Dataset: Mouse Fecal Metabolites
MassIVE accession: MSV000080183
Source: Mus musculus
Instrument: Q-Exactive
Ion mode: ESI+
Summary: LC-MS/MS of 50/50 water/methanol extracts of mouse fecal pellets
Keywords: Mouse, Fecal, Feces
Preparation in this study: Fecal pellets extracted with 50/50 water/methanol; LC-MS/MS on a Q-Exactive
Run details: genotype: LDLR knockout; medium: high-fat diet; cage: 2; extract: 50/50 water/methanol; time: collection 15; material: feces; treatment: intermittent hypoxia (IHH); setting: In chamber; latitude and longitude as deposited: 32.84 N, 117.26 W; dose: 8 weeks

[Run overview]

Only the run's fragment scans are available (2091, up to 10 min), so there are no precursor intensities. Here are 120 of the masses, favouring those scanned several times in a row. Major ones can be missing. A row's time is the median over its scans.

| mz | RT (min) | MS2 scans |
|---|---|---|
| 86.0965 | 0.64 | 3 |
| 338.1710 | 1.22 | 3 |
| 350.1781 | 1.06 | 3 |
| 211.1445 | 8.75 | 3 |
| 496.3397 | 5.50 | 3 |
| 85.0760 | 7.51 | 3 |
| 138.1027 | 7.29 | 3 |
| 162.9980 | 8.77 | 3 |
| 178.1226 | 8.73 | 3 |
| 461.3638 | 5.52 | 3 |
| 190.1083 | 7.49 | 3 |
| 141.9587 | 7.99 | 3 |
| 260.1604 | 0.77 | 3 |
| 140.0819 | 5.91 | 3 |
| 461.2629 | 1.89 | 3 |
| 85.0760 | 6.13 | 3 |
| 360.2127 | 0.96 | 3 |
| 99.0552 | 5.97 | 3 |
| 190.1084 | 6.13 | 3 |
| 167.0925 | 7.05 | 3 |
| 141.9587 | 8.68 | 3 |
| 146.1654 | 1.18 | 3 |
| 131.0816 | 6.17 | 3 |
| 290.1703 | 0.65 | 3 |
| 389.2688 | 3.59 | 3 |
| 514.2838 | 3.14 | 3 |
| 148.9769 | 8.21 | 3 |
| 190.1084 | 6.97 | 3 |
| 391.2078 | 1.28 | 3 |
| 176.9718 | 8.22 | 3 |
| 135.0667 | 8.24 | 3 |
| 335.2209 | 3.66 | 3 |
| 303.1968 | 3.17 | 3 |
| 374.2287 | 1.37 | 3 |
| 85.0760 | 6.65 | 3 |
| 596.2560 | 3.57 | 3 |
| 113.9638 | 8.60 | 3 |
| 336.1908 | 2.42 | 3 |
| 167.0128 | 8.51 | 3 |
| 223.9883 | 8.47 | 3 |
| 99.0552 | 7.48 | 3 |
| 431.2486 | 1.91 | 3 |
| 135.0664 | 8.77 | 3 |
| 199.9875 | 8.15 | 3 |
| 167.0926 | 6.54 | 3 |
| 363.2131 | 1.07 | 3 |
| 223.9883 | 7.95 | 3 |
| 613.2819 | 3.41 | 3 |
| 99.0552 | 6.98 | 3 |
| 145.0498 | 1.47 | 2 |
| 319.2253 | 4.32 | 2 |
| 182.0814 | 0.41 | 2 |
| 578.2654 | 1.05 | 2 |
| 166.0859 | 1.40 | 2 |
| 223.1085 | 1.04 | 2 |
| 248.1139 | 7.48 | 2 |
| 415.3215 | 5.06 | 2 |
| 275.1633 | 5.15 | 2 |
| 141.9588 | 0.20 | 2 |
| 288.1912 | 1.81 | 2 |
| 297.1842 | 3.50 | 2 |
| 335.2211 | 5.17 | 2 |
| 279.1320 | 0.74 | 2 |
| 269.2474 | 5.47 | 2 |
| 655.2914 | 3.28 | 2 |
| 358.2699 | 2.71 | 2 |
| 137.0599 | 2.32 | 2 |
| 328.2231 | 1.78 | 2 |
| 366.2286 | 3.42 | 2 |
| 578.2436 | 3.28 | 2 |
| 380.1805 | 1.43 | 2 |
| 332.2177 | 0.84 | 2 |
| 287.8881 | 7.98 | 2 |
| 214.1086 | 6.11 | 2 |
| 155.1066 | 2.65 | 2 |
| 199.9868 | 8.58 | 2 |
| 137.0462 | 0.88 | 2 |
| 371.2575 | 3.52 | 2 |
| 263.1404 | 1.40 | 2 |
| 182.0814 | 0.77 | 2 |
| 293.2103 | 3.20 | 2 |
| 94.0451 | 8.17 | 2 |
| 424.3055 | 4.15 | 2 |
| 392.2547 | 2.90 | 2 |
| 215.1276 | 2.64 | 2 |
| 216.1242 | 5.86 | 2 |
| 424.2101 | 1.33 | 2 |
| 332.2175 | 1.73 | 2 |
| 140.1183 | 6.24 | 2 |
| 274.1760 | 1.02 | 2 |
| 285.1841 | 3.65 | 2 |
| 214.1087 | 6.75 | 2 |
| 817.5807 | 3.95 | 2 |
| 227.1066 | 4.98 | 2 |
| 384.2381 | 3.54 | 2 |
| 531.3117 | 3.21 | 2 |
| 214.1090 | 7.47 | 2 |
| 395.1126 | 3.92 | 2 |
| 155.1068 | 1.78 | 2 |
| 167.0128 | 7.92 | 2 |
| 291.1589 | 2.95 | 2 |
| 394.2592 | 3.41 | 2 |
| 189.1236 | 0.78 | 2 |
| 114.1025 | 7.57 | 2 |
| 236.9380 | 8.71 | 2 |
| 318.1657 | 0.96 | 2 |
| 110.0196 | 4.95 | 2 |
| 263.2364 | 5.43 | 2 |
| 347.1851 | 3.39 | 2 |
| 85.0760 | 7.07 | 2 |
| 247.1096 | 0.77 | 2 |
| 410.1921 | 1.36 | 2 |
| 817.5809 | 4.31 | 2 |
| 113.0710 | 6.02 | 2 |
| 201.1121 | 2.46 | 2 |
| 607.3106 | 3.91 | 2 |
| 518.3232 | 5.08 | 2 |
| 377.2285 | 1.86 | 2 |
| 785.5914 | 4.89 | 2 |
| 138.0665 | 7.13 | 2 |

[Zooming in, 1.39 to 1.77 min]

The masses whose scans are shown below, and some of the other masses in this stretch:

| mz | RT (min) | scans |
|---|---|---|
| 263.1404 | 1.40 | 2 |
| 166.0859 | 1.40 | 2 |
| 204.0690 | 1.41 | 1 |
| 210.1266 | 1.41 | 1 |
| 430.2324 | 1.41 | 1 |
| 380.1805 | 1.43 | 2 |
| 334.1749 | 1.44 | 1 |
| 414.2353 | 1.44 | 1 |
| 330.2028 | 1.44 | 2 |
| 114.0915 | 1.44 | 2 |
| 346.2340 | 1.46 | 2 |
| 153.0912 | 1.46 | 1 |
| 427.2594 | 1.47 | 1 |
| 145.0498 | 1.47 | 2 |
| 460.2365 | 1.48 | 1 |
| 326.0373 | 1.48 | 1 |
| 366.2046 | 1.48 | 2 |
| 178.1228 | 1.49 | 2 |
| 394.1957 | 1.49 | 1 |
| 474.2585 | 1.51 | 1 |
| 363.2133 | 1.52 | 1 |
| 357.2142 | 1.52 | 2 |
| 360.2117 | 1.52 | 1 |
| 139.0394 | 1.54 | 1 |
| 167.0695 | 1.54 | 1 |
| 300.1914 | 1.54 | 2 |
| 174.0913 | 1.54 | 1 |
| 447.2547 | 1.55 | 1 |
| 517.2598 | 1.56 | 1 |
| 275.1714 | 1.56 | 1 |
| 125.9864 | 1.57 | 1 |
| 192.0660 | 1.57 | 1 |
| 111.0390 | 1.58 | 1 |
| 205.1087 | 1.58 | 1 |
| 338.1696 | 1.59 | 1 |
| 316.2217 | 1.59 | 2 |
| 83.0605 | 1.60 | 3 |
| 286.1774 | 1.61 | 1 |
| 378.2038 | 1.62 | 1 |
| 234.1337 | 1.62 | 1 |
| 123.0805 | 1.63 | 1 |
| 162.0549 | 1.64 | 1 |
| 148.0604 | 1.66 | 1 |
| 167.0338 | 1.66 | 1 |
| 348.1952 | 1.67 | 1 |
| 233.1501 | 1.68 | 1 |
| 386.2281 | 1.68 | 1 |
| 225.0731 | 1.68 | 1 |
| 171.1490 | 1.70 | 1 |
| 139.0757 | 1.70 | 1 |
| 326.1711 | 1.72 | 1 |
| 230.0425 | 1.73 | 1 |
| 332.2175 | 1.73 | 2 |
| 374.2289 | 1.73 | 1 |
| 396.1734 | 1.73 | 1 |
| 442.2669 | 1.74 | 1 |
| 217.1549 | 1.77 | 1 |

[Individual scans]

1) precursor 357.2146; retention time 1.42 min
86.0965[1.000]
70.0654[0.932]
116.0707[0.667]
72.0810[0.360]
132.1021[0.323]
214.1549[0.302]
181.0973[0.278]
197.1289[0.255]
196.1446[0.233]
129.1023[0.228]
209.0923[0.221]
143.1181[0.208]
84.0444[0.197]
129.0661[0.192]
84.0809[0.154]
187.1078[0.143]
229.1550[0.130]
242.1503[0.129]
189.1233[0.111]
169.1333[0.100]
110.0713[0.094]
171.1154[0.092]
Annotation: Likely formula C16H28N4O5 ([M+H]+, ion C16H29N4O5+). Likely class: Carboxylic acids and derivatives.
Peak assignments:
242.1503 = C11H20N3O3+
229.1550 = C11H21N2O3+
214.1549 = C10H20N3O2+
209.0923 = C10H13N2O3+
197.1289 = C10H17N2O2+
196.1446 = C10H18N3O+
189.1233 = C8H17N2O3+
187.1078 = C8H15N2O3+
181.0973 = C9H13N2O2+
169.1333 = C9H17N2O+
143.1181 = C7H15N2O+
132.1021 = C6H14NO2+
129.1023 = C6H13N2O+
129.0661 = C5H9N2O2+
116.0707 = C5H10NO2+
110.0713 = C5H8N3+
86.0965 = C5H12N+
84.0809 = C5H10N+
84.0444 = C4H6NO+
72.0810 = C4H10N+
70.0654 = C4H8N+
Chance of each structure for C16H28N4O5 [M+H]+:
Gln-Leu-Pro, CC(C)CC(NC(=O)C(N)CCC(N)=O)C(=O)N1CCCC1C(=O)O: 0.12
Gln-Ile-Pro, CCC(C)C(NC(=O)C(N)CCC(N)=O)C(=O)N1CCCC1C(=O)O: 0.08
other: 0.80

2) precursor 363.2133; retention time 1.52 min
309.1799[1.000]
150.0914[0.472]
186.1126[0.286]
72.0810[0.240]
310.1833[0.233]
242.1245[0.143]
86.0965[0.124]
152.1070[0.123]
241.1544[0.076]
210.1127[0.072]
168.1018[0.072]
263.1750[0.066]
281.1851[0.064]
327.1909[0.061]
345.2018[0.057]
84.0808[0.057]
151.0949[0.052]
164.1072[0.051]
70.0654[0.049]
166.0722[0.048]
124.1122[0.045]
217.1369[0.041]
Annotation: Likely formula C16H30N2O7 ([M+H]+, ion C16H31N2O7+). Likely class: Carboxylic acids and derivatives.
Peak assignments:
345.2018 = C16H29N2O6+
327.1909 = C16H27N2O5+
309.1799 = C16H25N2O4+
281.1851 = C15H25N2O3+
263.1750 = C15H23N2O2+
242.1245 = C8H20NO7+
241.1544 = C12H21N2O3+
186.1126 = C9H16NO3+
168.1018 = C9H14NO2+
166.0722 = C5H12NO5+
164.1072 = C10H14NO+
152.1070 = C9H14NO+
150.0914 = C9H12NO+
124.1122 = C8H14N+
86.0965 = C5H12N+
84.0808 = C5H10N+
72.0810 = C4H10N+
70.0654 = C4H8N+

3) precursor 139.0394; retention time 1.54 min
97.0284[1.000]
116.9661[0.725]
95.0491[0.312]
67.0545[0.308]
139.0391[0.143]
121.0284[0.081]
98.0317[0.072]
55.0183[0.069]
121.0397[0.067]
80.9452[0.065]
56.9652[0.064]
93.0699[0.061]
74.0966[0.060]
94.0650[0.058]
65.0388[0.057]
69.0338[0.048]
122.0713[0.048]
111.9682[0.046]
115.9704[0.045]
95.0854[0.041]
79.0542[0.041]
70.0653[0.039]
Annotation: Composition C7H7O3+; not identified further.
Peak assignments:
139.0391 = precursor
121.0284 = C7H5O2+
97.0284 = C5H5O2+
95.0491 = C6H7O+
69.0338 = C4H5O+
67.0545 = C5H7+
65.0388 = C5H5+
55.0183 = C3H3O+

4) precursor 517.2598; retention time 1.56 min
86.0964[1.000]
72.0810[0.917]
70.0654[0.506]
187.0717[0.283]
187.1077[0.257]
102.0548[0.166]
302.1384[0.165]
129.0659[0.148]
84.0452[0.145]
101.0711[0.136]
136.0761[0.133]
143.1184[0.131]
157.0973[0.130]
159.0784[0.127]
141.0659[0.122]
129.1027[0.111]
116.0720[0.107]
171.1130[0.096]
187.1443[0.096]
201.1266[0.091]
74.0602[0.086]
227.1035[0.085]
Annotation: By mass alone: 102.0548 C4H8NO2+, 101.0711 C4H9N2O+, 86.0964 C5H12N+, 84.0452 C4H6NO+, 74.0602 C3H8NO+, 72.0810 C4H10N+, 70.0654 C4H8N+. Often a marker: 86.0964 (leucine or isoleucine immonium), 70.0654 (proline immonium); isomers are possible. Formula: undetermined. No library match.

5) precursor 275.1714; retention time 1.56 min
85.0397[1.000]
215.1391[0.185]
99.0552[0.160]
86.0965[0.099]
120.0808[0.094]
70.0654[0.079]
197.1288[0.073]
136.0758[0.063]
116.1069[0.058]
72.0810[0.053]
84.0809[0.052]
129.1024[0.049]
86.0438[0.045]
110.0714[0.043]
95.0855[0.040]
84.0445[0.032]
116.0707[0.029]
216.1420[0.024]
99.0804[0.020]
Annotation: By mass alone: 120.0808 C8H10N+, 99.0552 C4H7N2O+, 86.0965 C5H12N+, 85.0397 C3H5N2O+, 84.0809 C5H10N+, 72.0810 C4H10N+, 70.0654 C4H8N+. Ranked ion formulas (unconfirmed): C11H23N4O4+, score 0.22. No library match.

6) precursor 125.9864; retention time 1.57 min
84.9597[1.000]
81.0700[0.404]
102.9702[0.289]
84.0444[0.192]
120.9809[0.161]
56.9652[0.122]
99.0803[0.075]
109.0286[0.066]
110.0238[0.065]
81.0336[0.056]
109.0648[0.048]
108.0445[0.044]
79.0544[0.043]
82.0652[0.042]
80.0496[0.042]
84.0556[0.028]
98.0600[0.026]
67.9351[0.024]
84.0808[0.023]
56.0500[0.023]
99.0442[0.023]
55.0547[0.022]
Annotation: Likely calcium adduct ion: CaC3H4NO2+.

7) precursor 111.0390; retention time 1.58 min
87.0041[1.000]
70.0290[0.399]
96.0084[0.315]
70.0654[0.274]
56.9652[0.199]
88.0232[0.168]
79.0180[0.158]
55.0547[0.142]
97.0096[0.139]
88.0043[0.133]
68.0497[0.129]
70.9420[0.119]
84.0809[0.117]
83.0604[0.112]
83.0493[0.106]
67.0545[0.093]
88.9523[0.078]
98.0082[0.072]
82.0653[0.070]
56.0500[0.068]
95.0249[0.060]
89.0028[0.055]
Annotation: Formula: undetermined. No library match.

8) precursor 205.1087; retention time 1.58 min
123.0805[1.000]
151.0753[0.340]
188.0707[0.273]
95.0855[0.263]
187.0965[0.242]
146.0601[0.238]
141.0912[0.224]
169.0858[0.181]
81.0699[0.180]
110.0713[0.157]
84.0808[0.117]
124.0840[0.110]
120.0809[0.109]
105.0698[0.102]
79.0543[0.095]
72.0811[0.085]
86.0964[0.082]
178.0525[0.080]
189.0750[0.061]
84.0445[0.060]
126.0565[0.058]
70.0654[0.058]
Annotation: Level 4: C10H13N4O+.
Peak assignments:
187.0965 = C10H11N4+
146.0601 = C9H8NO+
123.0805 = C8H11O+
120.0809 = C8H10N+
110.0713 = C5H8N3+
105.0698 = C8H9+
95.0855 = C7H11+
84.0808 = C5H10N+
84.0445 = C4H6NO+
81.0699 = C6H9+
79.0543 = C6H7+
72.0811 = C4H10N+
70.0654 = C4H8N+

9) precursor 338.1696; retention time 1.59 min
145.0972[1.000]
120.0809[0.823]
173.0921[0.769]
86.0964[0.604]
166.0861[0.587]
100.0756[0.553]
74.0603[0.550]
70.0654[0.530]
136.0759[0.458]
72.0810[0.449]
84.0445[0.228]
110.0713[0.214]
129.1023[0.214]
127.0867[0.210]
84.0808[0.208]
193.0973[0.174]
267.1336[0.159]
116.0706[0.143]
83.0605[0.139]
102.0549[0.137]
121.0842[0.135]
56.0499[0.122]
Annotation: Tentatively Ala-Thr-Phe, CC(N)C(=O)NC(C(=O)NC(Cc1ccccc1)C(=O)O)C(C)O or a related isomer (C16H23N3O5, [M+H]+).
Peak assignments:
267.1336 = C13H19N2O4+
193.0973 = C10H13N2O2+
173.0921 = C7H13N2O3+
166.0861 = C9H12NO2+
145.0972 = C6H13N2O2+
136.0759 = C8H10NO+
129.1023 = C6H13N2O+
127.0867 = C6H11N2O+
120.0809 = C8H10N+
116.0706 = C5H10NO2+
110.0713 = C5H8N3+
102.0549 = C4H8NO2+
100.0756 = C5H10NO+
86.0964 = C5H12N+
84.0808 = C5H10N+
84.0445 = C4H6NO+
83.0605 = C4H7N2+
74.0603 = C3H8NO+
72.0810 = C4H10N+
70.0654 = C4H8N+
56.0499 = C3H6N+
Chance of each structure for C16H23N3O5 [M+H]+:
Ala-Thr-Phe, CC(N)C(=O)NC(C(=O)NC(Cc1ccccc1)C(=O)O)C(C)O: 0.11
Thr-Ala-Phe, CC(NC(=O)C(N)C(C)O)C(=O)NC(Cc1ccccc1)C(=O)O: 0.04
other: 0.85

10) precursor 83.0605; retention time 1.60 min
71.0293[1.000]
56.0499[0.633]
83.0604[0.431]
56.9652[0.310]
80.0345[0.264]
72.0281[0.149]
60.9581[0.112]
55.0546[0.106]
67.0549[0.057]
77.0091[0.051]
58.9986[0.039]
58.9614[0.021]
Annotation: Precursor loses HCN to 56.0499. By mass alone: 56.0499 C3H6N+, 55.0546 C4H7+. Formula: undetermined. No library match.

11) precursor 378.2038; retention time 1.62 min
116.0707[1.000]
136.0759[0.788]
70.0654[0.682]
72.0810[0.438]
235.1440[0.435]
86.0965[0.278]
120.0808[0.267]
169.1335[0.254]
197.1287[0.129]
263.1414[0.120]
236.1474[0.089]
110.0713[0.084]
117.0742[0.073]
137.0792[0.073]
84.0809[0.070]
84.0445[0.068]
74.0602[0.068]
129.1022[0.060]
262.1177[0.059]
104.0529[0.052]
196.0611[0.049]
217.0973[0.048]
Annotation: Tentatively Val-Tyr-Pro, CC(C)C(N)C(=O)NC(Cc1ccc(O)cc1)C(=O)N1CCCC1C(=O)O or a related isomer (C19H27N3O5, [M+H]+). Likely class: Carboxylic acids and derivatives.
Peak assignments:
262.1177 = C13H16N3O3+
235.1440 = C13H19N2O2+
217.0973 = C12H13N2O2+
197.1287 = C10H17N2O2+
196.0611 = C9H10NO4+
169.1335 = C9H17N2O+
136.0759 = C8H10NO+
129.1022 = C6H13N2O+
120.0808 = C8H10N+
116.0707 = C5H10NO2+
110.0713 = C5H8N3+
86.0965 = C5H12N+
84.0809 = C5H10N+
84.0445 = C4H6NO+
74.0602 = C3H8NO+
72.0810 = C4H10N+
70.0654 = C4H8N+
Chance of each structure for C19H27N3O5 [M+H]+:
Val-Tyr-Pro, CC(C)C(N)C(=O)NC(Cc1ccc(O)cc1)C(=O)N1CCCC1C(=O)O: 0.25
Tyr-Val-Pro, CC(C)C(NC(=O)C(N)Cc1ccc(O)cc1)C(=O)N1CCCC1C(=O)O: 0.21
other: 0.54

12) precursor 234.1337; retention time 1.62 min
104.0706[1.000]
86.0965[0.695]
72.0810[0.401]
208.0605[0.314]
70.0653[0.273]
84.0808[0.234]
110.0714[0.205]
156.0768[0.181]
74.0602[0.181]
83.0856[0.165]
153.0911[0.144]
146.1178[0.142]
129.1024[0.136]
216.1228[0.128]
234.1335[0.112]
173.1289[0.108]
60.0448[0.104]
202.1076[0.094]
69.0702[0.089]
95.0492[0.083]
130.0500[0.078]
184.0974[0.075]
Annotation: Tentatively Methyl pantothenate, COC(=O)CCNC(=O)C(O)C(C)(C)CO (C10H19NO5, [M+H]+). Likely class: Carboxylic acids and derivatives.
Peak assignments:
234.1335 = precursor
216.1228 = C10H18NO4+
202.1076 = C9H16NO4+
184.0974 = C9H14NO3+
153.0911 = C9H13O2+
146.1178 = C7H16NO2+
130.0500 = C5H8NO3+
104.0706 = C4H10NO2+
95.0492 = C6H7O+
86.0965 = C5H12N+
84.0808 = C5H10N+
83.0856 = C6H11+
74.0602 = C3H8NO+
72.0810 = C4H10N+
70.0653 = C4H8N+
69.0702 = C5H9+
60.0448 = C2H6NO+
Chance of each structure for C10H19NO5 [M+H]+:
Methyl pantothenate, COC(=O)CCNC(=O)C(O)C(C)(C)CO: 0.53
CC(CC(=O)O)NC(=O)C(O)C(C)(C)CO: 0.03
other: 0.44

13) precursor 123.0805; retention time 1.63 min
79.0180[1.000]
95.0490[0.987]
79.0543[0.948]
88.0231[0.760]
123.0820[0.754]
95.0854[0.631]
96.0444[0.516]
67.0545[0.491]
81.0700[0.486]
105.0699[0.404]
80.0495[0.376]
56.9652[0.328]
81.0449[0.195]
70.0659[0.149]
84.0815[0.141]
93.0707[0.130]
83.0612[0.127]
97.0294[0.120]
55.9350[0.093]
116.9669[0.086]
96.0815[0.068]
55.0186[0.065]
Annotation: Precursor loses H2O to 105.0699, CO to 95.0854, C2H4 to 95.0490, C2H2O to 81.0700. By mass alone: 105.0699 C8H9+, 95.0854 C7H11+, 93.0707 C7H9+, 83.0612 C4H7N2+, 81.0700 C6H9+, 81.0449 C4H5N2+, 80.0495 C5H6N+, 79.0543 C6H7+, 79.0180 C5H3O+, 67.0545 C5H7+, 55.0186 C3H3O+. Formula: undetermined. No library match.

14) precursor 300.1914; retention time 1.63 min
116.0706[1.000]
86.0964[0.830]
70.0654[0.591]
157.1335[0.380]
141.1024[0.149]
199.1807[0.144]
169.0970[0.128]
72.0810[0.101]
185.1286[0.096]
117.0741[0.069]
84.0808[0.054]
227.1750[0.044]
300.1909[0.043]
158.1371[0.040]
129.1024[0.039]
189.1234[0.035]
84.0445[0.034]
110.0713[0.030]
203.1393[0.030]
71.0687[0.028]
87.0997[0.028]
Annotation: Likely formula C14H25N3O4 ([M+H]+, ion C14H26N3O4+). Likely class: Carboxylic acids and derivatives.
Peak assignments:
300.1909 = precursor
227.1750 = C12H23N2O2+
199.1807 = C11H23N2O+
185.1286 = C9H17N2O2+
169.0970 = C8H13N2O2+
157.1335 = C8H17N2O+
141.1024 = C7H13N2O+
116.0706 = C5H10NO2+
86.0964 = C5H12N+
84.0808 = C5H10N+
72.0810 = C4H10N+
70.0654 = C4H8N+
Chance of each structure for C14H25N3O4 [M+H]+:
Ala-Ile-Pro, CCC(C)C(NC(=O)C(C)N)C(=O)N1CCCC1C(=O)O: 0.50
Ala-Leu-Pro, CC(C)CC(NC(=O)C(C)N)C(=O)N1CCCC1C(=O)O: 0.04
Leu-Ala-Pro, CC(C)CC(N)C(=O)NC(C)C(=O)N1CCCC1C(=O)O: 0.03
other: 0.43

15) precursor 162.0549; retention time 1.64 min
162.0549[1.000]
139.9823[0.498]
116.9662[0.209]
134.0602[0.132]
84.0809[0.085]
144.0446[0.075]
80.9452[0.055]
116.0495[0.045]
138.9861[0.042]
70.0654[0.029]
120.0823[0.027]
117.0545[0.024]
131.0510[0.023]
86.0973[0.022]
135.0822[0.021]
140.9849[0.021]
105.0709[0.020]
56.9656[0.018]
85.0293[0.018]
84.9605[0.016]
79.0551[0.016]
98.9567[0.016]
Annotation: Composition C9H8NO2+; not identified further. This scan alone may not settle the call.

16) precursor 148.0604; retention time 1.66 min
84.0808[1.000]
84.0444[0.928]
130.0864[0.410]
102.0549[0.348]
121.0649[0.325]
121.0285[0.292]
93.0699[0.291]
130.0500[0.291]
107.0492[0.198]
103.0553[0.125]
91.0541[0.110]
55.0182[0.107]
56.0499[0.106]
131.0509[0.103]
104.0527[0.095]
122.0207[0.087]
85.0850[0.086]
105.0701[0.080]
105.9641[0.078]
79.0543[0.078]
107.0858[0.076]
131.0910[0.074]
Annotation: glutamic acid, NC(CCC(=O)O)C(=O)O; C5H9NO4, [M+H]+. No standard was run.

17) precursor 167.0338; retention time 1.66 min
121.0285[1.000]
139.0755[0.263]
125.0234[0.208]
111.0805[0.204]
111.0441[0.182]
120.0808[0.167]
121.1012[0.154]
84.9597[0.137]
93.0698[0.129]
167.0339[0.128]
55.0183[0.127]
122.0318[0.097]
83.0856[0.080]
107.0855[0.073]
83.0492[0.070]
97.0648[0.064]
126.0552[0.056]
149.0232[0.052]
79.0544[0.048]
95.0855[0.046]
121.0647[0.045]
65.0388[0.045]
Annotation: Precursor loses C2H2O to 125.0234, CH2O2 to 121.0285. Ranked ion formulas (unconfirmed): C8H7O4+, score 0.88. If C8H7O4+: assigned ions: 149.0232 C8H5O3+, 125.0234 C6H5O3+, 121.0285 C7H5O2+, 111.0441 C6H7O2+, 83.0492 C5H7O+, 79.0544 C6H7+, 65.0388 C5H5+, 55.0183 C3H3O+. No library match.

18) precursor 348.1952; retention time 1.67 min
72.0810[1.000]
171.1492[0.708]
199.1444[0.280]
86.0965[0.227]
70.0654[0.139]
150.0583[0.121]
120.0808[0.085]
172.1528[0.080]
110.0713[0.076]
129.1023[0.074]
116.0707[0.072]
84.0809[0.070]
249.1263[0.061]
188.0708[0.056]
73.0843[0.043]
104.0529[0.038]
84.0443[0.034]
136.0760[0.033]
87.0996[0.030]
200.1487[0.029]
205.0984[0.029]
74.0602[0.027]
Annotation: Tentatively Val-Val-Met, CSCCC(NC(=O)C(NC(=O)C(N)C(C)C)C(C)C)C(=O)O or a related isomer (C15H29N3O4S, [M+H]+).
Peak assignments:
249.1263 = C10H21N2O3S+
199.1444 = C10H19N2O2+
188.0708 = C11H10NO2+
171.1492 = C9H19N2O+
150.0583 = C5H12NO2S+
129.1023 = C6H13N2O+
120.0808 = C8H10N+
116.0707 = C5H10NO2+
110.0713 = C5H8N3+
86.0965 = C5H12N+
84.0809 = C5H10N+
72.0810 = C4H10N+
70.0654 = C4H8N+

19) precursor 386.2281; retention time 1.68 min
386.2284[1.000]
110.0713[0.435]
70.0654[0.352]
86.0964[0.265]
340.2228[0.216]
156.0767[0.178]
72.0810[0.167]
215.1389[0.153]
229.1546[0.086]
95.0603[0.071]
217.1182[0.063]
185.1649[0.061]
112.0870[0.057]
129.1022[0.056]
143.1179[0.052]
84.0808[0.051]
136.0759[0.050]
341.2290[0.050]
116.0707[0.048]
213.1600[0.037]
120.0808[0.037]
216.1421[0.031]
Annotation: Likely formula C18H31N3O6 ([M+H]+, ion C18H32N3O6+).
Peak assignments:
386.2284 = precursor
340.2228 = C17H30N3O4+
229.1546 = C11H21N2O3+
217.1182 = C9H17N2O4+
215.1389 = C10H19N2O3+
213.1600 = C11H21N2O2+
185.1649 = C10H21N2O+
156.0767 = C6H10N3O2+
143.1179 = C7H15N2O+
136.0759 = C8H10NO+
129.1022 = C6H13N2O+
120.0808 = C8H10N+
116.0707 = C5H10NO2+
112.0870 = C5H10N3+
110.0713 = C5H8N3+
95.0603 = C5H7N2+
86.0964 = C5H12N+
84.0808 = C5H10N+
72.0810 = C4H10N+
70.0654 = C4H8N+

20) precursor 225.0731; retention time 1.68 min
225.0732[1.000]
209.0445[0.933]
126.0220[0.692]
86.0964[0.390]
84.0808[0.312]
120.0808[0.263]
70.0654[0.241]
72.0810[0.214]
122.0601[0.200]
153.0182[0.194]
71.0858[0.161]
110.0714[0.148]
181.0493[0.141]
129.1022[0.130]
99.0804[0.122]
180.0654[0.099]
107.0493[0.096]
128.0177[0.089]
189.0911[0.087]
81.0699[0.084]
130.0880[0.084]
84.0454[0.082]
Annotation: By mass alone: 120.0808 C8H10N+, 81.0699 C6H9+, 72.0810 C4H10N+, 71.0858 C5H11+, 70.0654 C4H8N+. Often a marker: 120.0808 (phenylalanine immonium), 70.0654 (proline immonium); isomers are possible. Formula: undetermined. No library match.

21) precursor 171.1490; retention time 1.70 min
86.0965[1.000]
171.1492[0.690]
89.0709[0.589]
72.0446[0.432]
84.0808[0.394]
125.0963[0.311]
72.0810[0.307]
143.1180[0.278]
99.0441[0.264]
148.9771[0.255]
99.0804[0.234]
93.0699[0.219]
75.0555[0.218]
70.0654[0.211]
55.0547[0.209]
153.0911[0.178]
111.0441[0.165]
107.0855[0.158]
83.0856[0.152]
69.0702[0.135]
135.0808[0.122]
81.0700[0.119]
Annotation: Likely formula C9H18N2O ([M+H]+, ion C9H19N2O+).
Peak assignments:
171.1492 = precursor
143.1180 = C7H15N2O+
125.0963 = C8H13O+
107.0855 = C8H11+
99.0804 = C6H11O+
93.0699 = C7H9+
89.0709 = C3H9N2O+
86.0965 = C5H12N+
84.0808 = C5H10N+
83.0856 = C6H11+
81.0700 = C6H9+
75.0555 = C2H7N2O+
72.0810 = C4H10N+
72.0446 = C3H6NO+
70.0654 = C4H8N+
69.0702 = C5H9+
55.0547 = C4H7+

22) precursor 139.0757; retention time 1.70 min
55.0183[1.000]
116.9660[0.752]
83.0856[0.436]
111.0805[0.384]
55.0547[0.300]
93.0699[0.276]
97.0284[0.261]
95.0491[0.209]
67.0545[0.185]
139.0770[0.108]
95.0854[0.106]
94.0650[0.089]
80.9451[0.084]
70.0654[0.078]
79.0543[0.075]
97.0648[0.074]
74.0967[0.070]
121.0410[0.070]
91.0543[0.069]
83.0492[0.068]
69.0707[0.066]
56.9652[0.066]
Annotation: Composition C8H11O2+; not identified further.
Peak assignments:
139.0770 = precursor
111.0805 = C7H11O+
97.0648 = C6H9O+
97.0284 = C5H5O2+
95.0854 = C7H11+
95.0491 = C6H7O+
93.0699 = C7H9+
91.0543 = C7H7+
83.0856 = C6H11+
83.0492 = C5H7O+
79.0543 = C6H7+
69.0707 = C5H9+
67.0545 = C5H7+
55.0547 = C4H7+
55.0183 = C3H3O+

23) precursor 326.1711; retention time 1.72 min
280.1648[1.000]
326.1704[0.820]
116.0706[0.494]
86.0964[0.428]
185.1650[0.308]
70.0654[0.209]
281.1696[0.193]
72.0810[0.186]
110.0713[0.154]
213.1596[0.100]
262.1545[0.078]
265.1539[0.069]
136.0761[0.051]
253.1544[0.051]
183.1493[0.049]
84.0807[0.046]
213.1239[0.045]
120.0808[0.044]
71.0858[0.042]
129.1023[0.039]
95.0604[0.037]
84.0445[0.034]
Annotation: Likely formula C15H23N3O5 ([M+H]+, ion C15H24N3O5+).
Peak assignments:
326.1704 = precursor
280.1648 = C14H22N3O3+
265.1539 = C14H21N2O3+
262.1545 = C14H20N3O2+
253.1544 = C13H21N2O3+
213.1596 = C11H21N2O2+
213.1239 = C10H17N2O3+
185.1650 = C10H21N2O+
183.1493 = C10H19N2O+
136.0761 = C8H10NO+
120.0808 = C8H10N+
116.0706 = C5H10NO2+
110.0713 = C5H8N3+
86.0964 = C5H12N+
84.0807 = C5H10N+
72.0810 = C4H10N+
71.0858 = C5H11+
70.0654 = C4H8N+

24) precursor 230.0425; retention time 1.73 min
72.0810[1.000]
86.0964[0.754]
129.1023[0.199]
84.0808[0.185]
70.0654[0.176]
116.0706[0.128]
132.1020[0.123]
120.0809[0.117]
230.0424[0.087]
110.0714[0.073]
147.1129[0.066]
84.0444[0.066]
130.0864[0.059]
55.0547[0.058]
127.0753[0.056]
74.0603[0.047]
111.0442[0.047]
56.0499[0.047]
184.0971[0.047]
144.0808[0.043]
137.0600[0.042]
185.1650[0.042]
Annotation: Ion formula probably C10H9NNaO4+. Another ion of the same compound would help confirm this. Much of the strong signal is not assigned to this ion.

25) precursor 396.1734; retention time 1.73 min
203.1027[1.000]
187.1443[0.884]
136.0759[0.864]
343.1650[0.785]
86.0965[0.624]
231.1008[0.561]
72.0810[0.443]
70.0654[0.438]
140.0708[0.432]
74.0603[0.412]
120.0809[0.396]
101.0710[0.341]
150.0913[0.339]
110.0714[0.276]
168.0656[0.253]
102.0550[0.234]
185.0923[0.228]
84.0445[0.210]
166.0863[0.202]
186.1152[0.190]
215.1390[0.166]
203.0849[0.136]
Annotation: Likely formula C18H25N3O7 ([M+H]+, ion C18H26N3O7+). This scan alone may not settle the call.
Peak assignments:
231.1008 = C14H15O3+
215.1390 = C10H19N2O3+
203.1027 = C8H15N2O4+
203.0849 = C16H11+
187.1443 = C9H19N2O2+
185.0923 = C8H13N2O3+
168.0656 = C8H10NO3+
166.0863 = C9H12NO2+
150.0913 = C9H12NO+
140.0708 = C7H10NO2+
136.0759 = C8H10NO+
120.0809 = C8H10N+
110.0714 = C5H8N3+
102.0550 = C4H8NO2+
101.0710 = C4H9N2O+
86.0965 = C5H12N+
84.0445 = C4H6NO+
74.0603 = C3H8NO+
72.0810 = C4H10N+
70.0654 = C4H8N+
Chance of each structure for C18H25N3O7 [M+H]+:
Thr-Glu-Phe, CC(O)C(N)C(=O)NC(CCC(=O)O)C(=O)NC(Cc1ccccc1)C(=O)O: 0.39
Glu-Thr-Phe, CC(O)C(NC(=O)C(N)CCC(=O)O)C(=O)NC(Cc1ccccc1)C(=O)O: 0.04
other: 0.57

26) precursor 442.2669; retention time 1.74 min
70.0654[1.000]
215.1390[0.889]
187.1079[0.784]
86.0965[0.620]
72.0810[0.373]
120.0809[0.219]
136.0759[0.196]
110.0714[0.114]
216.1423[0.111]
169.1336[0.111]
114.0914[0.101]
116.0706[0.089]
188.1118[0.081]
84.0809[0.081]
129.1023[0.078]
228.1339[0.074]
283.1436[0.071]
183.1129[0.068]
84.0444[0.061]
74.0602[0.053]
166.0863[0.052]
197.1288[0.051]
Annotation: Ion formula probably C20H36N5O6+. Another ion of the same compound would help confirm this.
Peak assignments:
283.1436 = C17H19N2O2+
228.1339 = C10H18N3O3+
215.1390 = C10H19N2O3+
197.1288 = C10H17N2O2+
187.1079 = C8H15N2O3+
183.1129 = C9H15N2O2+
169.1336 = C9H17N2O+
166.0863 = C9H12NO2+
136.0759 = C8H10NO+
129.1023 = C6H13N2O+
120.0809 = C8H10N+
116.0706 = C5H10NO2+
114.0914 = C6H12NO+
110.0714 = C5H8N3+
86.0965 = C5H12N+
84.0809 = C5H10N+
84.0444 = C4H6NO+
74.0602 = C3H8NO+
72.0810 = C4H10N+
70.0654 = C4H8N+

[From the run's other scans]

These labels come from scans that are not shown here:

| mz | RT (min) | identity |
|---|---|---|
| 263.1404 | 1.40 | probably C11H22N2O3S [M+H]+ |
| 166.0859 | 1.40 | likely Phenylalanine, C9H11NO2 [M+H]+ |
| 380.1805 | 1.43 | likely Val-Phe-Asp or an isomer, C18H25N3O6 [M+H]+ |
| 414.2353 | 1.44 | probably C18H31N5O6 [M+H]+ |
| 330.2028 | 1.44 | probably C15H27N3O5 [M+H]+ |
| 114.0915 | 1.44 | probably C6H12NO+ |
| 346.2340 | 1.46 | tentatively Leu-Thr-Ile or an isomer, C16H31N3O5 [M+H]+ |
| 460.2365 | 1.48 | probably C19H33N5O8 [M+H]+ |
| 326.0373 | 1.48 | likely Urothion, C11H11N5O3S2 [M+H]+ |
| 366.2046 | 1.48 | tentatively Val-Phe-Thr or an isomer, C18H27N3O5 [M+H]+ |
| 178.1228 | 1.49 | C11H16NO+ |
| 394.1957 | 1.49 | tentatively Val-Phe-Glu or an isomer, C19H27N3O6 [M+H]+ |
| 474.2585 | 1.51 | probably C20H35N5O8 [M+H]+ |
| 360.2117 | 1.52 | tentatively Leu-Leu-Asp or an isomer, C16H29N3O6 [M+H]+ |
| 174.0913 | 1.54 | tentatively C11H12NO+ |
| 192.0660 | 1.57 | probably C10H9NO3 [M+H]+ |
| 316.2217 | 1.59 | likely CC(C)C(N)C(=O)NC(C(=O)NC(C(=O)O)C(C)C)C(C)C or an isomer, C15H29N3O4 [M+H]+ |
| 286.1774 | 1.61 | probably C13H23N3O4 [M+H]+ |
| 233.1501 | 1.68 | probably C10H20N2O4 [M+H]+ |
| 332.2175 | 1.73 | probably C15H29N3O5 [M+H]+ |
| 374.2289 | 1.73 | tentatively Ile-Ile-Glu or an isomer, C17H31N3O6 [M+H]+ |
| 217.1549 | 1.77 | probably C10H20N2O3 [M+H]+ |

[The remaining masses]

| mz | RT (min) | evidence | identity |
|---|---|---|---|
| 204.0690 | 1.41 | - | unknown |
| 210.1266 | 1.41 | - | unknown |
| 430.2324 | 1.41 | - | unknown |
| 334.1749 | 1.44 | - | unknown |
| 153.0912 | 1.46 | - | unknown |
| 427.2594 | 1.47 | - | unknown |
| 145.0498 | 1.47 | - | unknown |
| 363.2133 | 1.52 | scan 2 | probably C16H30N2O7 [M+H]+ |
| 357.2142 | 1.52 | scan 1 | probably C16H28N4O5 [M+H]+ |
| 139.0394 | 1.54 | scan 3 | C7H7O3+ |
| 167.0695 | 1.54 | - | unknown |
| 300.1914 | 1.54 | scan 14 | probably C14H25N3O4 [M+H]+ |
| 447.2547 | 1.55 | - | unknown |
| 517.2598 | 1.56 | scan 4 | unknown |
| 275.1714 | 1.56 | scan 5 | unknown |
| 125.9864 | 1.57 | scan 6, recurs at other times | probably a calcium adduct ion (perhaps background, or a peak's tail) |
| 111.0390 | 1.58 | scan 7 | unknown |
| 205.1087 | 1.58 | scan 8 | C10H13N4O+ |
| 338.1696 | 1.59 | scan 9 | tentatively Ala-Thr-Phe or an isomer, C16H23N3O5 [M+H]+ |
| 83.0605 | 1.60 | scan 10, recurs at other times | unknown (perhaps background, or a peak's tail) |
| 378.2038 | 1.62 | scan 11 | tentatively Val-Tyr-Pro or an isomer, C19H27N3O5 [M+H]+ |
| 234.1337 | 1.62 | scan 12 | tentatively Methyl pantothenate, C10H19NO5 [M+H]+ |
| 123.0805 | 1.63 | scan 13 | unknown |
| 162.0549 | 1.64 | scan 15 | probably C9H8NO2+ |
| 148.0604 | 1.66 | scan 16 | likely glutamic acid, C5H9NO4 [M+H]+ |
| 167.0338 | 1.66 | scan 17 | unknown |
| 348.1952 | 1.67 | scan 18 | tentatively Val-Val-Met or an isomer, C15H29N3O4S [M+H]+ |
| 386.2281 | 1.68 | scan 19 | probably C18H31N3O6 [M+H]+ |
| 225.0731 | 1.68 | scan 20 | unknown |
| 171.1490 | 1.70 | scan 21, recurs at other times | probably C9H18N2O [M+H]+ (perhaps background, or a peak's tail) |
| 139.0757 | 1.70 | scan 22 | C8H11O2+ |
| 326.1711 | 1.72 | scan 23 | probably C15H23N3O5 [M+H]+ |
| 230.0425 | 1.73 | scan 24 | tentatively C10H9NNaO4+ (the spectrum may be mixed) |
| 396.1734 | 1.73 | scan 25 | probably C18H25N3O7 [M+H]+ |
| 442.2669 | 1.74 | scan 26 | tentatively C20H36N5O6+ |